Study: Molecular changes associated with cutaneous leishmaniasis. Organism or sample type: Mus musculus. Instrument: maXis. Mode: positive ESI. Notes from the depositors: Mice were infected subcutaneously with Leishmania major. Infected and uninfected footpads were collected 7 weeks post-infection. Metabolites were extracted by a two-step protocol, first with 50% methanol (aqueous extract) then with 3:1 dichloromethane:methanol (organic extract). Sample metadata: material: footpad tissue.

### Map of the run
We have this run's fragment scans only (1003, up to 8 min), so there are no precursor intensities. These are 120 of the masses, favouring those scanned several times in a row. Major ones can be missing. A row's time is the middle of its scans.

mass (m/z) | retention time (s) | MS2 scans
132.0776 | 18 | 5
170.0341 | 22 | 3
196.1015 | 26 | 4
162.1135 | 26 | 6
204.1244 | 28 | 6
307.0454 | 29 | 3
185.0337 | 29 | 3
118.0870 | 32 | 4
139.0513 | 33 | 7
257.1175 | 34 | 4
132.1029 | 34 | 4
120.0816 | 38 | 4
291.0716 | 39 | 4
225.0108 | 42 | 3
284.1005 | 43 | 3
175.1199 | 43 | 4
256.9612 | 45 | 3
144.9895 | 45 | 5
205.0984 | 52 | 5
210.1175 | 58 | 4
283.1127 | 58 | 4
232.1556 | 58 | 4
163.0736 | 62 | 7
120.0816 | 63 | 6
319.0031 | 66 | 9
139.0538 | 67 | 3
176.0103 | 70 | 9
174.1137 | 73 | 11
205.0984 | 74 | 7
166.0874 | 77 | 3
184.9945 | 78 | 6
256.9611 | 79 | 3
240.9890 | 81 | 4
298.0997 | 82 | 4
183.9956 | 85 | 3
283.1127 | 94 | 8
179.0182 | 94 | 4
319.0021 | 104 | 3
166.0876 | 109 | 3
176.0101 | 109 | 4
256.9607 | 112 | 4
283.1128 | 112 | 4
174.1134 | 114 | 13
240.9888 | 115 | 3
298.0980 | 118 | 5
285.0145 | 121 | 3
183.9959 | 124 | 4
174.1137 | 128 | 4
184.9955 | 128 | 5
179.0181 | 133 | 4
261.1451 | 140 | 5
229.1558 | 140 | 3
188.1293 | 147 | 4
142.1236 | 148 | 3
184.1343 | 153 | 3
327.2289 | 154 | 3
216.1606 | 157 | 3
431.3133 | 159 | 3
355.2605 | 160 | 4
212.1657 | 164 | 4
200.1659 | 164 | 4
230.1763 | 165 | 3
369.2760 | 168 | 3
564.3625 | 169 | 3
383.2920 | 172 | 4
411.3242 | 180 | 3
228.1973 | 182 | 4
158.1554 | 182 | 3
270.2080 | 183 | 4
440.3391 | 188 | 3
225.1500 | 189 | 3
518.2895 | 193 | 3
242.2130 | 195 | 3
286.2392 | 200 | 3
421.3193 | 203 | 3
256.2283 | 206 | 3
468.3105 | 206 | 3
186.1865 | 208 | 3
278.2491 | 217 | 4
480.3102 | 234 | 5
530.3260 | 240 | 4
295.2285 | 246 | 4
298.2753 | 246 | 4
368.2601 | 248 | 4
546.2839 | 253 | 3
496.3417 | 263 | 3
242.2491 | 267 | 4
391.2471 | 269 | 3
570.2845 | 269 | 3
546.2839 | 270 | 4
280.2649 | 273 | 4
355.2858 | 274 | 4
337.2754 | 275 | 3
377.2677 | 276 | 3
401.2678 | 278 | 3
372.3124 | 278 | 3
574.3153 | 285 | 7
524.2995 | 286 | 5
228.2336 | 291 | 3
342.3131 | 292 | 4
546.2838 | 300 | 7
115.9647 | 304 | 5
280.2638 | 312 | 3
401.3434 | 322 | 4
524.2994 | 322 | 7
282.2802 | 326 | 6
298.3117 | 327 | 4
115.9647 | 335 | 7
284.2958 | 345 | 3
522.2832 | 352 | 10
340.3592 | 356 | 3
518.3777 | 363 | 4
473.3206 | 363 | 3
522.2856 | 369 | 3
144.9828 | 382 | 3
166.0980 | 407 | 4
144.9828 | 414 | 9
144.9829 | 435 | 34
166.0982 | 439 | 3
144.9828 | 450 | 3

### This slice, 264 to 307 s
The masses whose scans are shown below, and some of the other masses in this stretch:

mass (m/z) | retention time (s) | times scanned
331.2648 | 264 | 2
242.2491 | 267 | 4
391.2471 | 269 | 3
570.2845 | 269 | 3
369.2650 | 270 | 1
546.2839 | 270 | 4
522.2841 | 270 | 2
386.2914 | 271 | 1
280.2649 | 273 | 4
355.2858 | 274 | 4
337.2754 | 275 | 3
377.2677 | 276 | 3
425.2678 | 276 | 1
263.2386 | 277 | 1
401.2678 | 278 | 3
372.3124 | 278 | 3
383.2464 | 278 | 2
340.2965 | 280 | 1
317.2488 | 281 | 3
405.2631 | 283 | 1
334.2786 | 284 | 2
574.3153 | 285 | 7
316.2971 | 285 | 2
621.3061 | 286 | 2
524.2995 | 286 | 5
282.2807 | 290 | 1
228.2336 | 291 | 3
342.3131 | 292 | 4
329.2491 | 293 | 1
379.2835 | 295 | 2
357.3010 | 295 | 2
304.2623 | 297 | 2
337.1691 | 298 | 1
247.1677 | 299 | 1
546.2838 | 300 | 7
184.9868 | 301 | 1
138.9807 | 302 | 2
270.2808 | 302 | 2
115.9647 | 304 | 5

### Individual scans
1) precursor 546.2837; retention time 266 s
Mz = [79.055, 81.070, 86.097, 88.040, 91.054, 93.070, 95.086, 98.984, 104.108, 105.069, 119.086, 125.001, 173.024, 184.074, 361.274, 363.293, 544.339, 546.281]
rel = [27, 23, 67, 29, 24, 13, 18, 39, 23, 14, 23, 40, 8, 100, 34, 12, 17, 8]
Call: Fragments with one fitting formula: 104.108 C5H14NO+, 88.040 C3H6NO2+, 86.097 C5H12N+, 79.055 C6H7+. Tentative formulas, best first: C26H45NO9P+ 0.13.

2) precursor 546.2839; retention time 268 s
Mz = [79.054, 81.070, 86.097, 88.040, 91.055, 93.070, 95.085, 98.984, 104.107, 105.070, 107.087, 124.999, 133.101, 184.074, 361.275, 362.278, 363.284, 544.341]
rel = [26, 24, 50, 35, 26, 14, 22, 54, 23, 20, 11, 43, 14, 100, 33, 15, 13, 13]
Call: Fragments with one fitting formula: 107.087 C8H11+, 104.107 C5H14NO+, 88.040 C3H6NO2+, 86.097 C5H12N+.

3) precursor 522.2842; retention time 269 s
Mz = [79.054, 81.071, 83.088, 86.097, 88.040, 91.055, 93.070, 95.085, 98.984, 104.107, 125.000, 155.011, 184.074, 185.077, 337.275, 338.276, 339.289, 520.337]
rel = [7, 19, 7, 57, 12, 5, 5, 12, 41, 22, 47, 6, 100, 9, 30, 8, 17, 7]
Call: A weak lead: LPS 18:2, C24H44NO9P, [M+H]+. This scan alone may not settle the call.
Assigned peaks:
- 339.289: C21H39O3+
- 337.275: C21H37O3+
- 155.011: C3H8O5P+
- 125.000: C2H6O4P+
- 104.107: C5H14NO+
- 98.984: H4O4P+
- 95.085: C7H11+
- 93.070: C7H9+
- 91.055: C7H7+
- 88.040: C3H6NO2+
- 86.097: C5H12N+
- 83.088: C6H11+
- 81.071: C6H9+
- 79.054: C6H7+

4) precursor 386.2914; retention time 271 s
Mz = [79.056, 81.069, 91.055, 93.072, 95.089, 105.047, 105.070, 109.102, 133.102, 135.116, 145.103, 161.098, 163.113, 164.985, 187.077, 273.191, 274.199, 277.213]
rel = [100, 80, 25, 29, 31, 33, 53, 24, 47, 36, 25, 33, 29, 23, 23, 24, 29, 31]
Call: Ion formula probably C21H40NO5+.
Assigned peaks:
- 274.199: C14H28NO4+
- 187.077: C12H11O2+
- 163.113: C11H15O+
- 161.098: C11H13O+
- 145.103: C11H13+
- 135.116: C10H15+
- 133.102: C10H13+
- 109.102: C8H13+
- 105.070: C8H9+
- 93.072: C7H9+
- 91.055: C7H7+
- 81.069: C6H9+
- 79.056: C6H7+

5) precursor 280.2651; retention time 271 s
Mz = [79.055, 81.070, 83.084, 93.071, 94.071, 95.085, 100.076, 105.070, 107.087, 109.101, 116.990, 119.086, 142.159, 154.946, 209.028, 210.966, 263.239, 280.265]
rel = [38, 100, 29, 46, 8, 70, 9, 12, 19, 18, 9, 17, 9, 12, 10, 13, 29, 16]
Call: Composition C18H34NO+; not identified further.
Assigned peaks:
- 280.265: C18H34NO+ precursor
- 263.239: C18H31O+ (NH3 lost)
- 142.159: C9H20N+
- 119.086: C9H11+
- 109.101: C8H13+
- 107.087: C8H11+
- 105.070: C8H9+
- 100.076: C5H10NO+
- 95.085: C7H11+
- 93.071: C7H9+
- 83.084: C6H11+
- 81.070: C6H9+
- 79.055: C6H7+

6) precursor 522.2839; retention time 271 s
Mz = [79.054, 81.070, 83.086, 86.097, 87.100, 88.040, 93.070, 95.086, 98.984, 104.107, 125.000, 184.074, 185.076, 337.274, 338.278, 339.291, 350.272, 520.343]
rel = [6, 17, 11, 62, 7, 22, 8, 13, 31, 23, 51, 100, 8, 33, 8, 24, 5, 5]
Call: A weak lead: LPS 18:2, C24H44NO9P, [M+H]+. This scan alone may not settle the call.
Assigned peaks:
- 350.272: C21H36NO3+
- 339.291: C21H39O3+
- 337.274: C21H37O3+
- 125.000: C2H6O4P+
- 104.107: C5H14NO+
- 98.984: H4O4P+
- 95.086: C7H11+
- 93.070: C7H9+
- 88.040: C3H6NO2+
- 86.097: C5H12N+
- 83.086: C6H11+
- 81.070: C6H9+
- 79.054: C6H7+

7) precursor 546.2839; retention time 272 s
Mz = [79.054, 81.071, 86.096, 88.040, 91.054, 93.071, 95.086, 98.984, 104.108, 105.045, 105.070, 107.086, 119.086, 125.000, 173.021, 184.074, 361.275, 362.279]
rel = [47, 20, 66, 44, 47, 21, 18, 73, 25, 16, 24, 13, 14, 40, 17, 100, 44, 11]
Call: Ion formula probably C24H46NNaO9P+. Class: Glycerophospholipids. This ion alone may not settle the call.
Assigned peaks:
- 119.086: C9H11+
- 107.086: C8H11+
- 105.070: C8H9+
- 104.108: C5H14NO+
- 95.086: C7H11+
- 93.071: C7H9+
- 91.054: C7H7+
- 88.040: C3H6NO2+
- 86.096: C5H12N+
- 81.071: C6H9+

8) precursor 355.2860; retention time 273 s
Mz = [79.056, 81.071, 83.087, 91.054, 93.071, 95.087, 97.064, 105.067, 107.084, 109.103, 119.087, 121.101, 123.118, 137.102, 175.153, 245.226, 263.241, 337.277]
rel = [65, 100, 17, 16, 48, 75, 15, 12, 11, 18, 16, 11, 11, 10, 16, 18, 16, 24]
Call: A weak lead: MG 18:2, C21H38O4, [M+H]+.
Assigned peaks:
- 337.277: C21H37O3+ (H2O lost)
- 245.226: C18H29+
- 123.118: C9H15+
- 121.101: C9H13+
- 119.087: C9H11+
- 109.103: C8H13+
- 107.084: C8H11+
- 97.064: C6H9O+
- 95.087: C7H11+
- 93.071: C7H9+
- 91.054: C7H7+
- 83.087: C6H11+
- 81.071: C6H9+
- 79.056: C6H7+

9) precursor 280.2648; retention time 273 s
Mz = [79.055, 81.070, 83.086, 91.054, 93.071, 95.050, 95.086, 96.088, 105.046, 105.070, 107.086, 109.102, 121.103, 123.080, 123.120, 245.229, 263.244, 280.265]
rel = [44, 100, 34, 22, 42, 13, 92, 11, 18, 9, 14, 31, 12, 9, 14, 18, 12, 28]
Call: Composition C18H34NO+; not identified further.
Assigned peaks:
- 280.265: C18H34NO+ precursor
- 245.229: C18H29+ (H2O + NH3 lost)
- 123.080: C8H11O+
- 121.103: C9H13+
- 109.102: C8H13+
- 107.086: C8H11+
- 105.070: C8H9+
- 95.086: C7H11+
- 95.050: C6H7O+
- 93.071: C7H9+
- 91.054: C7H7+
- 83.086: C6H11+
- 81.070: C6H9+
- 79.055: C6H7+

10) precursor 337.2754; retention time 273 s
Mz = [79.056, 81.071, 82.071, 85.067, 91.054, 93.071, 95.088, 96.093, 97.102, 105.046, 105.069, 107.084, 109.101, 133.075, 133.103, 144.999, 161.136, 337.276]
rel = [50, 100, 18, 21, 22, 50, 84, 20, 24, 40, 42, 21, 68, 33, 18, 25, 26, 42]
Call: Appears at about the same time as scan 8, and together they fit one molecule, C21H38O4, as [M+H]+ there and [M+H-H2O]+ here. The ion is then C21H37O3+.
Assigned peaks:
- 337.276: C21H37O3+ precursor
- 133.103: C10H13+
- 109.101: C8H13+
- 107.084: C8H11+
- 105.069: C8H9+
- 97.102: C7H13+
- 93.071: C7H9+
- 91.054: C7H7+
- 85.067: C5H9O+
- 81.071: C6H9+
- 79.056: C6H7+

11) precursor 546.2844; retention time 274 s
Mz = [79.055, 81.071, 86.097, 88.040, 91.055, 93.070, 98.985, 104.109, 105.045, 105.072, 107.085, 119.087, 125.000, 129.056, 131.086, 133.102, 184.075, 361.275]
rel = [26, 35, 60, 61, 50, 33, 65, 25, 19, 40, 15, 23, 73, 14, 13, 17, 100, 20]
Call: Ion formula probably C24H46NNaO9P+. This ion alone may not settle the call.
Assigned peaks:
- 133.102: C10H13+
- 131.086: C10H11+
- 129.056: C6H9O3+
- 119.087: C9H11+
- 104.109: C5H14NO+
- 93.070: C7H9+
- 91.055: C7H7+
- 88.040: C3H6NO2+
- 86.097: C5H12N+
- 81.071: C6H9+
- 79.055: C6H7+

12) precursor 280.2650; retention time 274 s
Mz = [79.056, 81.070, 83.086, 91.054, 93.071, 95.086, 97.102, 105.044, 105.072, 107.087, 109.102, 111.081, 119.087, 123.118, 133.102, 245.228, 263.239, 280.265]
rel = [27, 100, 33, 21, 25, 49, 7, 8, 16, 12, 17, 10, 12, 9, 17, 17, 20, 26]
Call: Composition C18H34NO+; not identified further.
Assigned peaks:
- 280.265: C18H34NO+ precursor
- 263.239: C18H31O+ (NH3 lost)
- 245.228: C18H29+ (H2O + NH3 lost)
- 133.102: C10H13+
- 123.118: C9H15+
- 119.087: C9H11+
- 111.081: C7H11O+
- 109.102: C8H13+
- 107.087: C8H11+
- 105.072: C8H9+
- 97.102: C7H13+
- 95.086: C7H11+
- 93.071: C7H9+
- 91.054: C7H7+
- 83.086: C6H11+
- 81.070: C6H9+
- 79.056: C6H7+

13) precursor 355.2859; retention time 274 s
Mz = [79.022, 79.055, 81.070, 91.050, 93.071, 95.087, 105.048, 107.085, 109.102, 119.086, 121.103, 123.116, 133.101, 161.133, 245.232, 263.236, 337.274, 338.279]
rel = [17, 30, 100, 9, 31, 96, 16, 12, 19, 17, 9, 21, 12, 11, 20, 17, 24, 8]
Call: Ion formula probably C21H39O4+.
Assigned peaks:
- 337.274: C21H37O3+ (H2O lost)
- 263.236: C18H31O+ (C3H8O3 lost)
- 161.133: C12H17+
- 133.101: C10H13+
- 123.116: C9H15+
- 121.103: C9H13+
- 119.086: C9H11+
- 109.102: C8H13+
- 107.085: C8H11+
- 95.087: C7H11+
- 93.071: C7H9+
- 81.070: C6H9+
- 79.055: C6H7+

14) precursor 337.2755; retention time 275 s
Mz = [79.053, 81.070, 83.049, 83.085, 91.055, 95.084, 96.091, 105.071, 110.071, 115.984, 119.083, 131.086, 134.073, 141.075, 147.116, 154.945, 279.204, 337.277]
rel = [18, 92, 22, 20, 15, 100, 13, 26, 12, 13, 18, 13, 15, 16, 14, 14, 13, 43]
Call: Appears at about the same time as scan 8, and together they fit one molecule, C21H38O4, as [M+H]+ there and [M+H-H2O]+ here. That would make the ion C21H37O3+.
Assigned peaks:
- 337.277: C21H37O3+ precursor
- 147.116: C11H15+
- 131.086: C10H11+
- 105.071: C8H9+
- 95.084: C7H11+
- 91.055: C7H7+
- 83.085: C6H11+
- 83.049: C5H7O+
- 81.070: C6H9+
- 79.053: C6H7+
Candidates for C21H36O3 [M+H]+, with the chance of each:
- 0.27 Pregnanetriol, CC(O)C1(O)CCC2C3CCC4CC(O)CCC4(C)C3CCC21C
- 0.04 CC12CC(CO)C(O)CC1CCC1C2CCC2(C)C1CCC2(C)O
- 0.69 none of these

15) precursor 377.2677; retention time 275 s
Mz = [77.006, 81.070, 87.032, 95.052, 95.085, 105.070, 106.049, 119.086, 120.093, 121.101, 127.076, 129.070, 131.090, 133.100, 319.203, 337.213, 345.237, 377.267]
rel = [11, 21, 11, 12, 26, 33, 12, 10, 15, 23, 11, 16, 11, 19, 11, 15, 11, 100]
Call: Comes out with scan 8, and together they fit one molecule, C21H38O4, as [M+H]+ there and [M+Na]+ here. A weak lead: MG 18:2, C21H38O4, [M+Na]+. This ion alone may not settle the call.
Assigned peaks:
- 377.267: C21H38NaO4+ precursor
- 345.237: C20H34NaO3+ (CH4O lost)
- 129.070: C10H9+
- 127.076: C7H11O2+
- 121.101: C9H13+
- 119.086: C9H11+
- 105.070: C8H9+

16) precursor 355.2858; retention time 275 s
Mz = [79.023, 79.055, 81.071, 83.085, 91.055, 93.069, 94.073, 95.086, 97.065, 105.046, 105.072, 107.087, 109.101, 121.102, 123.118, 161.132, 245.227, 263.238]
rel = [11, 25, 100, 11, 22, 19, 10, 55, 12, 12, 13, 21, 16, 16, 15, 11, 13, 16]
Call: Ion formula probably C21H39O4+.
Assigned peaks:
- 263.238: C18H31O+ (C3H8O3 lost)
- 245.227: C18H29+
- 161.132: C12H17+
- 123.118: C9H15+
- 121.102: C9H13+
- 109.101: C8H13+
- 107.087: C8H11+
- 97.065: C6H9O+
- 95.086: C7H11+
- 93.069: C7H9+
- 91.055: C7H7+
- 83.085: C6H11+
- 81.071: C6H9+
- 79.055: C6H7+

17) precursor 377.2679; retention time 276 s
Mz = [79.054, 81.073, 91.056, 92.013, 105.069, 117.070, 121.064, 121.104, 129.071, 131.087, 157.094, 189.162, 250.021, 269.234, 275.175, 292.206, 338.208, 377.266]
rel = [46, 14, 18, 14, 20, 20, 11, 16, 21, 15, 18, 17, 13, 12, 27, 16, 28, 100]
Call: Elutes with scan 8, and together they fit one molecule, C21H38O4, as [M+H]+ there and [M+Na]+ here. A weak lead: MG 18:2, C21H38O4, [M+Na]+. This ion alone may not settle the call.
Assigned peaks:
- 377.266: C21H38NaO4+ precursor
- 131.087: C10H11+
- 129.071: C10H9+
- 117.070: C9H9+
- 91.056: C7H7+
- 79.054: C6H7+

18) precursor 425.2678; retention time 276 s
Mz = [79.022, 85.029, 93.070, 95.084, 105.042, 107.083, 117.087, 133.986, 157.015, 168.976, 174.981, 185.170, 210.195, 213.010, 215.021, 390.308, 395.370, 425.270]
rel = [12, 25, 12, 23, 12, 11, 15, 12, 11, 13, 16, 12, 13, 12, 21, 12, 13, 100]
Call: Fragments with one fitting formula: 85.029 C4H5O2+.

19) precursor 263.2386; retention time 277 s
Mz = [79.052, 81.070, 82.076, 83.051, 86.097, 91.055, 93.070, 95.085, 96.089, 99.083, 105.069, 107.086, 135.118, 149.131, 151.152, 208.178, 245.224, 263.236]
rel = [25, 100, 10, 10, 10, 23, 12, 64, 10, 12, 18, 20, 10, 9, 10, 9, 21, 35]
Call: Composition C18H31O+; not identified further.
Assigned peaks:
- 263.236: C18H31O+ precursor
- 149.131: C11H17+
- 135.118: C10H15+
- 107.086: C8H11+
- 105.069: C8H9+
- 95.085: C7H11+
- 93.070: C7H9+
- 91.055: C7H7+
- 81.070: C6H9+

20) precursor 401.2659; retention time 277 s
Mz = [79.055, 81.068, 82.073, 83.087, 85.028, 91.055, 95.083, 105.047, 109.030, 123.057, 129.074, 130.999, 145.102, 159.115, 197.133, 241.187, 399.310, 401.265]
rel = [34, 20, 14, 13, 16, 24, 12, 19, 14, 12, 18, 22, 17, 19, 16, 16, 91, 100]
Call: Fragments with one fitting formula: 83.087 C6H11+, 79.055 C6H7+.

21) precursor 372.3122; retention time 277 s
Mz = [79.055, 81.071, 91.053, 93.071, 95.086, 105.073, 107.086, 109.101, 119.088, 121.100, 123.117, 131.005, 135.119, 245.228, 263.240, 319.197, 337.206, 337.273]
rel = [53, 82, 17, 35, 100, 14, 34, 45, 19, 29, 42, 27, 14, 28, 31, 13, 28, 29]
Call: Appears at about the same time as scan 8, and together they fit one molecule, C21H38O4, as [M+H]+ there and [M+NH4]+ here. Tentative: MG 18:2 (C21H38O4, [M+NH4]+). Compound class: monoacylglycerol.
Assigned peaks:
- 337.273: C21H37O3+ (H2O + NH3 lost)
- 263.240: C18H31O+
- 245.228: C18H29+
- 135.119: C10H15+
- 123.117: C9H15+
- 121.100: C9H13+
- 119.088: C9H11+
- 109.101: C8H13+
- 107.086: C8H11+
- 95.086: C7H11+
- 93.071: C7H9+
- 91.053: C7H7+
- 81.071: C6H9+
- 79.055: C6H7+

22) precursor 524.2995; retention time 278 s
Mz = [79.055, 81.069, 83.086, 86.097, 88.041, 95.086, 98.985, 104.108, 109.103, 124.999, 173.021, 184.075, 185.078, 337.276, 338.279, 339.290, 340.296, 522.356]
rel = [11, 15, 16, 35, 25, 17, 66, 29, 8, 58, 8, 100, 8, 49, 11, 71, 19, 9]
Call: A weak lead: LPS 18:1, C24H46NO9P, [M+H]+.
Assigned peaks:
- 339.290: C21H39O3+
- 337.276: C21H37O3+
- 173.021: C3H10O6P+
- 124.999: C2H6O4P+
- 109.103: C8H13+
- 104.108: C5H14NO+
- 98.985: H4O4P+
- 95.086: C7H11+
- 88.041: C3H6NO2+
- 86.097: C5H12N+
- 83.086: C6H11+
- 81.069: C6H9+
- 79.055: C6H7+

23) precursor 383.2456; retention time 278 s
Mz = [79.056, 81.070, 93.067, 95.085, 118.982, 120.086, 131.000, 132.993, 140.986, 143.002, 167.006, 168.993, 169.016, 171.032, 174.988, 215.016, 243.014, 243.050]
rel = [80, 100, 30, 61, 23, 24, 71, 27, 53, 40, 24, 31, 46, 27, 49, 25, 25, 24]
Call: Fragments with one fitting formula: 79.056 C6H7+.

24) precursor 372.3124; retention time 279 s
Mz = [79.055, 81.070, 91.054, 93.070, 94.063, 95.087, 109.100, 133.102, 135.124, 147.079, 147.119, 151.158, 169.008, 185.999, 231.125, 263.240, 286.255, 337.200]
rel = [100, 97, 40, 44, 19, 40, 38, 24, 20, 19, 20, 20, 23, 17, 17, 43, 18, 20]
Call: Comes out with scan 8, and the two masses fit one molecule, C21H38O4, as [M+H]+ there and [M+NH4]+ here. The ion is then C21H42NO4+.
Assigned peaks:
- 286.255: C20H32N+
- 263.240: C18H31O+
- 147.119: C11H15+
- 147.079: C10H11O+
- 133.102: C10H13+
- 109.100: C8H13+
- 95.087: C7H11+
- 93.070: C7H9+
- 91.054: C7H7+
- 81.070: C6H9+
- 79.055: C6H7+

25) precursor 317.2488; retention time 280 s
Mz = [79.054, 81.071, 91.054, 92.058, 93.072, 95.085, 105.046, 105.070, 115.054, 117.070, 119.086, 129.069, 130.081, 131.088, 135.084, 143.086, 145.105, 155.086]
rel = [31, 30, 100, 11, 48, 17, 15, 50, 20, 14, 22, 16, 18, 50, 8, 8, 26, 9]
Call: Composition C21H33O2+; not identified further. Class: Steroids and steroid derivatives.
Assigned peaks:
- 155.086: C12H11+
- 143.086: C11H11+
- 129.069: C10H9+
- 119.086: C9H11+
- 117.070: C9H9+
- 115.054: C9H7+
- 105.070: C8H9+
- 95.085: C7H11+
- 93.072: C7H9+
- 91.054: C7H7+
- 81.071: C6H9+
- 79.054: C6H7+
Candidates for C21H32O2 [M+H]+, with the chance of each:
- 0.04 CC12C=CC(=O)CC1CCC1C2CCC2(C)C(CCO)CCC12
- 0.04 Norboletone, CCC1(O)CCC2C3CCC4=CC(=O)CCC4C3CCC21CC
- 0.03 Methylstenbolone, CC1=CC2(C)C(CCC3C2CCC2(C)C3CCC2(C)O)CC1=O
- 0.03 COCC1CCC2C3CCC4CC(=O)C=CC4(C)C3CCC12C
- 0.86 none of these

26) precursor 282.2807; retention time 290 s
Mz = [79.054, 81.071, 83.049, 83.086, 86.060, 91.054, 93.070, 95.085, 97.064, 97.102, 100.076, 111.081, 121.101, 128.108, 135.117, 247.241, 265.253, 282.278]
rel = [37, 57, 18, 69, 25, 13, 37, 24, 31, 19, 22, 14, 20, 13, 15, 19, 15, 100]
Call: Level 3: C18H35NO | [M+H]+ | FA 18:1 amide or isomer. Class: fatty acid amide.
Assigned peaks:
- 282.278: C18H36NO+ precursor
- 265.253: C18H33O+ (NH3 lost)
- 247.241: C18H31+ (H2O + NH3 lost)
- 135.117: C10H15+
- 128.108: C7H14NO+
- 121.101: C9H13+
- 100.076: C5H10NO+
- 97.102: C7H13+
- 95.085: C7H11+
- 93.070: C7H9+
- 86.060: C4H8NO+
- 83.086: C6H11+
- 81.071: C6H9+
- 79.054: C6H7+

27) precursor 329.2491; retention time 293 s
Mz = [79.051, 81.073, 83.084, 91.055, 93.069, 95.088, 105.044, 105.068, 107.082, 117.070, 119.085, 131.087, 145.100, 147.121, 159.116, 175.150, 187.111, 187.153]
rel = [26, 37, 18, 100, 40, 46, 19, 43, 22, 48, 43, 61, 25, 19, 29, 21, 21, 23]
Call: Ion formula probably C22H33O2+. Class: Steroids and steroid derivatives.
Assigned peaks:
- 187.111: C13H15O+
- 175.150: C13H19+
- 159.116: C12H15+
- 145.100: C11H13+
- 131.087: C10H11+
- 119.085: C9H11+
- 117.070: C9H9+
- 105.068: C8H9+
- 93.069: C7H9+
- 91.055: C7H7+
- 83.084: C6H11+

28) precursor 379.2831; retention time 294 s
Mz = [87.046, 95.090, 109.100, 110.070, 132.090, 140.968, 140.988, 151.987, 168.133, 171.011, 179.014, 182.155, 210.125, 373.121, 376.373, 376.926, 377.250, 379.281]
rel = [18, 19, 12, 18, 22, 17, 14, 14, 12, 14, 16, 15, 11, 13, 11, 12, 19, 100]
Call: Composition C21H40NaO4+; not identified further. This ion alone may not settle the call.

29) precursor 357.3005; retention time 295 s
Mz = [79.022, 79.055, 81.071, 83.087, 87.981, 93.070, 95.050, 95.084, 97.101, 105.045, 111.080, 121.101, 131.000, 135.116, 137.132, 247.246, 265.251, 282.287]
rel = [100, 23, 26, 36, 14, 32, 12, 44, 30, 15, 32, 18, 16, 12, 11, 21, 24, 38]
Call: Composition C21H41O4+; not identified further.
Assigned peaks:
- 265.251: C18H33O+ (C3H8O3 lost)
- 137.132: C10H17+
- 135.116: C10H15+
- 121.101: C9H13+
- 111.080: C7H11O+
- 97.101: C7H13+
- 95.084: C7H11+
- 95.050: C6H7O+
- 93.070: C7H9+
- 83.087: C6H11+
- 81.071: C6H9+
- 79.055: C6H7+

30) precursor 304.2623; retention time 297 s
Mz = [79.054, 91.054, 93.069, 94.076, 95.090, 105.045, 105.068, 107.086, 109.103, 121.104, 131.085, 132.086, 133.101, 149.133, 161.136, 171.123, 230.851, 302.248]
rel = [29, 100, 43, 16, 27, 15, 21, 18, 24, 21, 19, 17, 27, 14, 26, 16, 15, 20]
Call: Ion formula probably C20H34NO+.

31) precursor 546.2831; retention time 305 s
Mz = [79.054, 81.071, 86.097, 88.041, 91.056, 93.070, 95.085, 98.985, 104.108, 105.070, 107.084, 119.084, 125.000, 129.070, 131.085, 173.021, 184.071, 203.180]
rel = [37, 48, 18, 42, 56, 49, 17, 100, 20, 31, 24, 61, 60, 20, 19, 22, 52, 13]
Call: A weak lead: LPS 18:1, C24H46NO9P, [M+Na]+. This ion alone may not settle the call.
Assigned peaks:
- 129.070: C10H9+
- 105.070: C8H9+
- 104.108: C5H14NO+
- 93.070: C7H9+
- 88.041: C3H6NO2+
- 86.097: C5H12N+
- 81.071: C6H9+
- 79.054: C6H7+

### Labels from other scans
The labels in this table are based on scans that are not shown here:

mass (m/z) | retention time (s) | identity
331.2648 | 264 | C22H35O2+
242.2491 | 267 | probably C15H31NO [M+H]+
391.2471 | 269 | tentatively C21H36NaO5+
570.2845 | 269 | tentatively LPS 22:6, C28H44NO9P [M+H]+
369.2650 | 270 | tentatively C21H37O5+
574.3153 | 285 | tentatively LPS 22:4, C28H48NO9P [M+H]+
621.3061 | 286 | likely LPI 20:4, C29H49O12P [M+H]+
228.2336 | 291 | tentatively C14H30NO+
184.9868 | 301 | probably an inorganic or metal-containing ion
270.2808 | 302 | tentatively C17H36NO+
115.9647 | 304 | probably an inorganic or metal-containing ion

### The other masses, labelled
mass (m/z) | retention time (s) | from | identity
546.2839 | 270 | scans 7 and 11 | tentatively C24H46NNaO9P+
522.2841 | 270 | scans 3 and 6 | tentatively LPS 18:2, C24H44NO9P [M+H]+
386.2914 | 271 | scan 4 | tentatively C21H40NO5+
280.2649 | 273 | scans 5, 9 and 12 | C18H34NO+
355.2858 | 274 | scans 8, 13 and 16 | tentatively MG 18:2, C21H38O4 [M+H]+
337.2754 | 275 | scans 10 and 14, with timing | probably [M+H-H2O]+ of the molecule that gives 355.2858 (tentatively MG 18:2)
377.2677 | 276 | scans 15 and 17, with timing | probably [M+Na]+ of the molecule that gives 355.2858 (tentatively MG 18:2)
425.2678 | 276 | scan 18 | no label
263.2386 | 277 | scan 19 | C18H31O+
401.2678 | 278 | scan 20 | no label
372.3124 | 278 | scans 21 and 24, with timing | probably [M+NH4]+ of the molecule that gives 355.2858 (tentatively MG 18:2)
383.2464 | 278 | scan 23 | no label
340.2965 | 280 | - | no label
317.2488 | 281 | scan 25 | C21H33O2+
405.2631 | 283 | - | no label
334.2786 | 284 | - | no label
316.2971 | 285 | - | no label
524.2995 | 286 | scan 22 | tentatively LPS 18:1, C24H46NO9P [M+H]+
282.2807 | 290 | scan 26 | tentatively FA 18:1 amide or an isomer, C18H35NO [M+H]+, usually a lab contaminant
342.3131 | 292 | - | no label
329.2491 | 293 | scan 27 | tentatively C22H33O2+
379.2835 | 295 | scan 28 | probably C21H40NaO4+
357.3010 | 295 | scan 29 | C21H41O4+
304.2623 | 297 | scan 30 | tentatively C20H34NO+
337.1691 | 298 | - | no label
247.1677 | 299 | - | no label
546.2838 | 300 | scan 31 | tentatively LPS 18:1, C24H46NO9P [M+Na]+
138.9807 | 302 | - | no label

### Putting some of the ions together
- At 274 s, 4 masses probably come from one molecule, tentatively MG 18:2 (C21H38O4): 355.2858 [M+H]+, 377.2677 [M+Na]+, 372.3124 [M+NH4]+ and 337.2754 [M+H-H2O]+.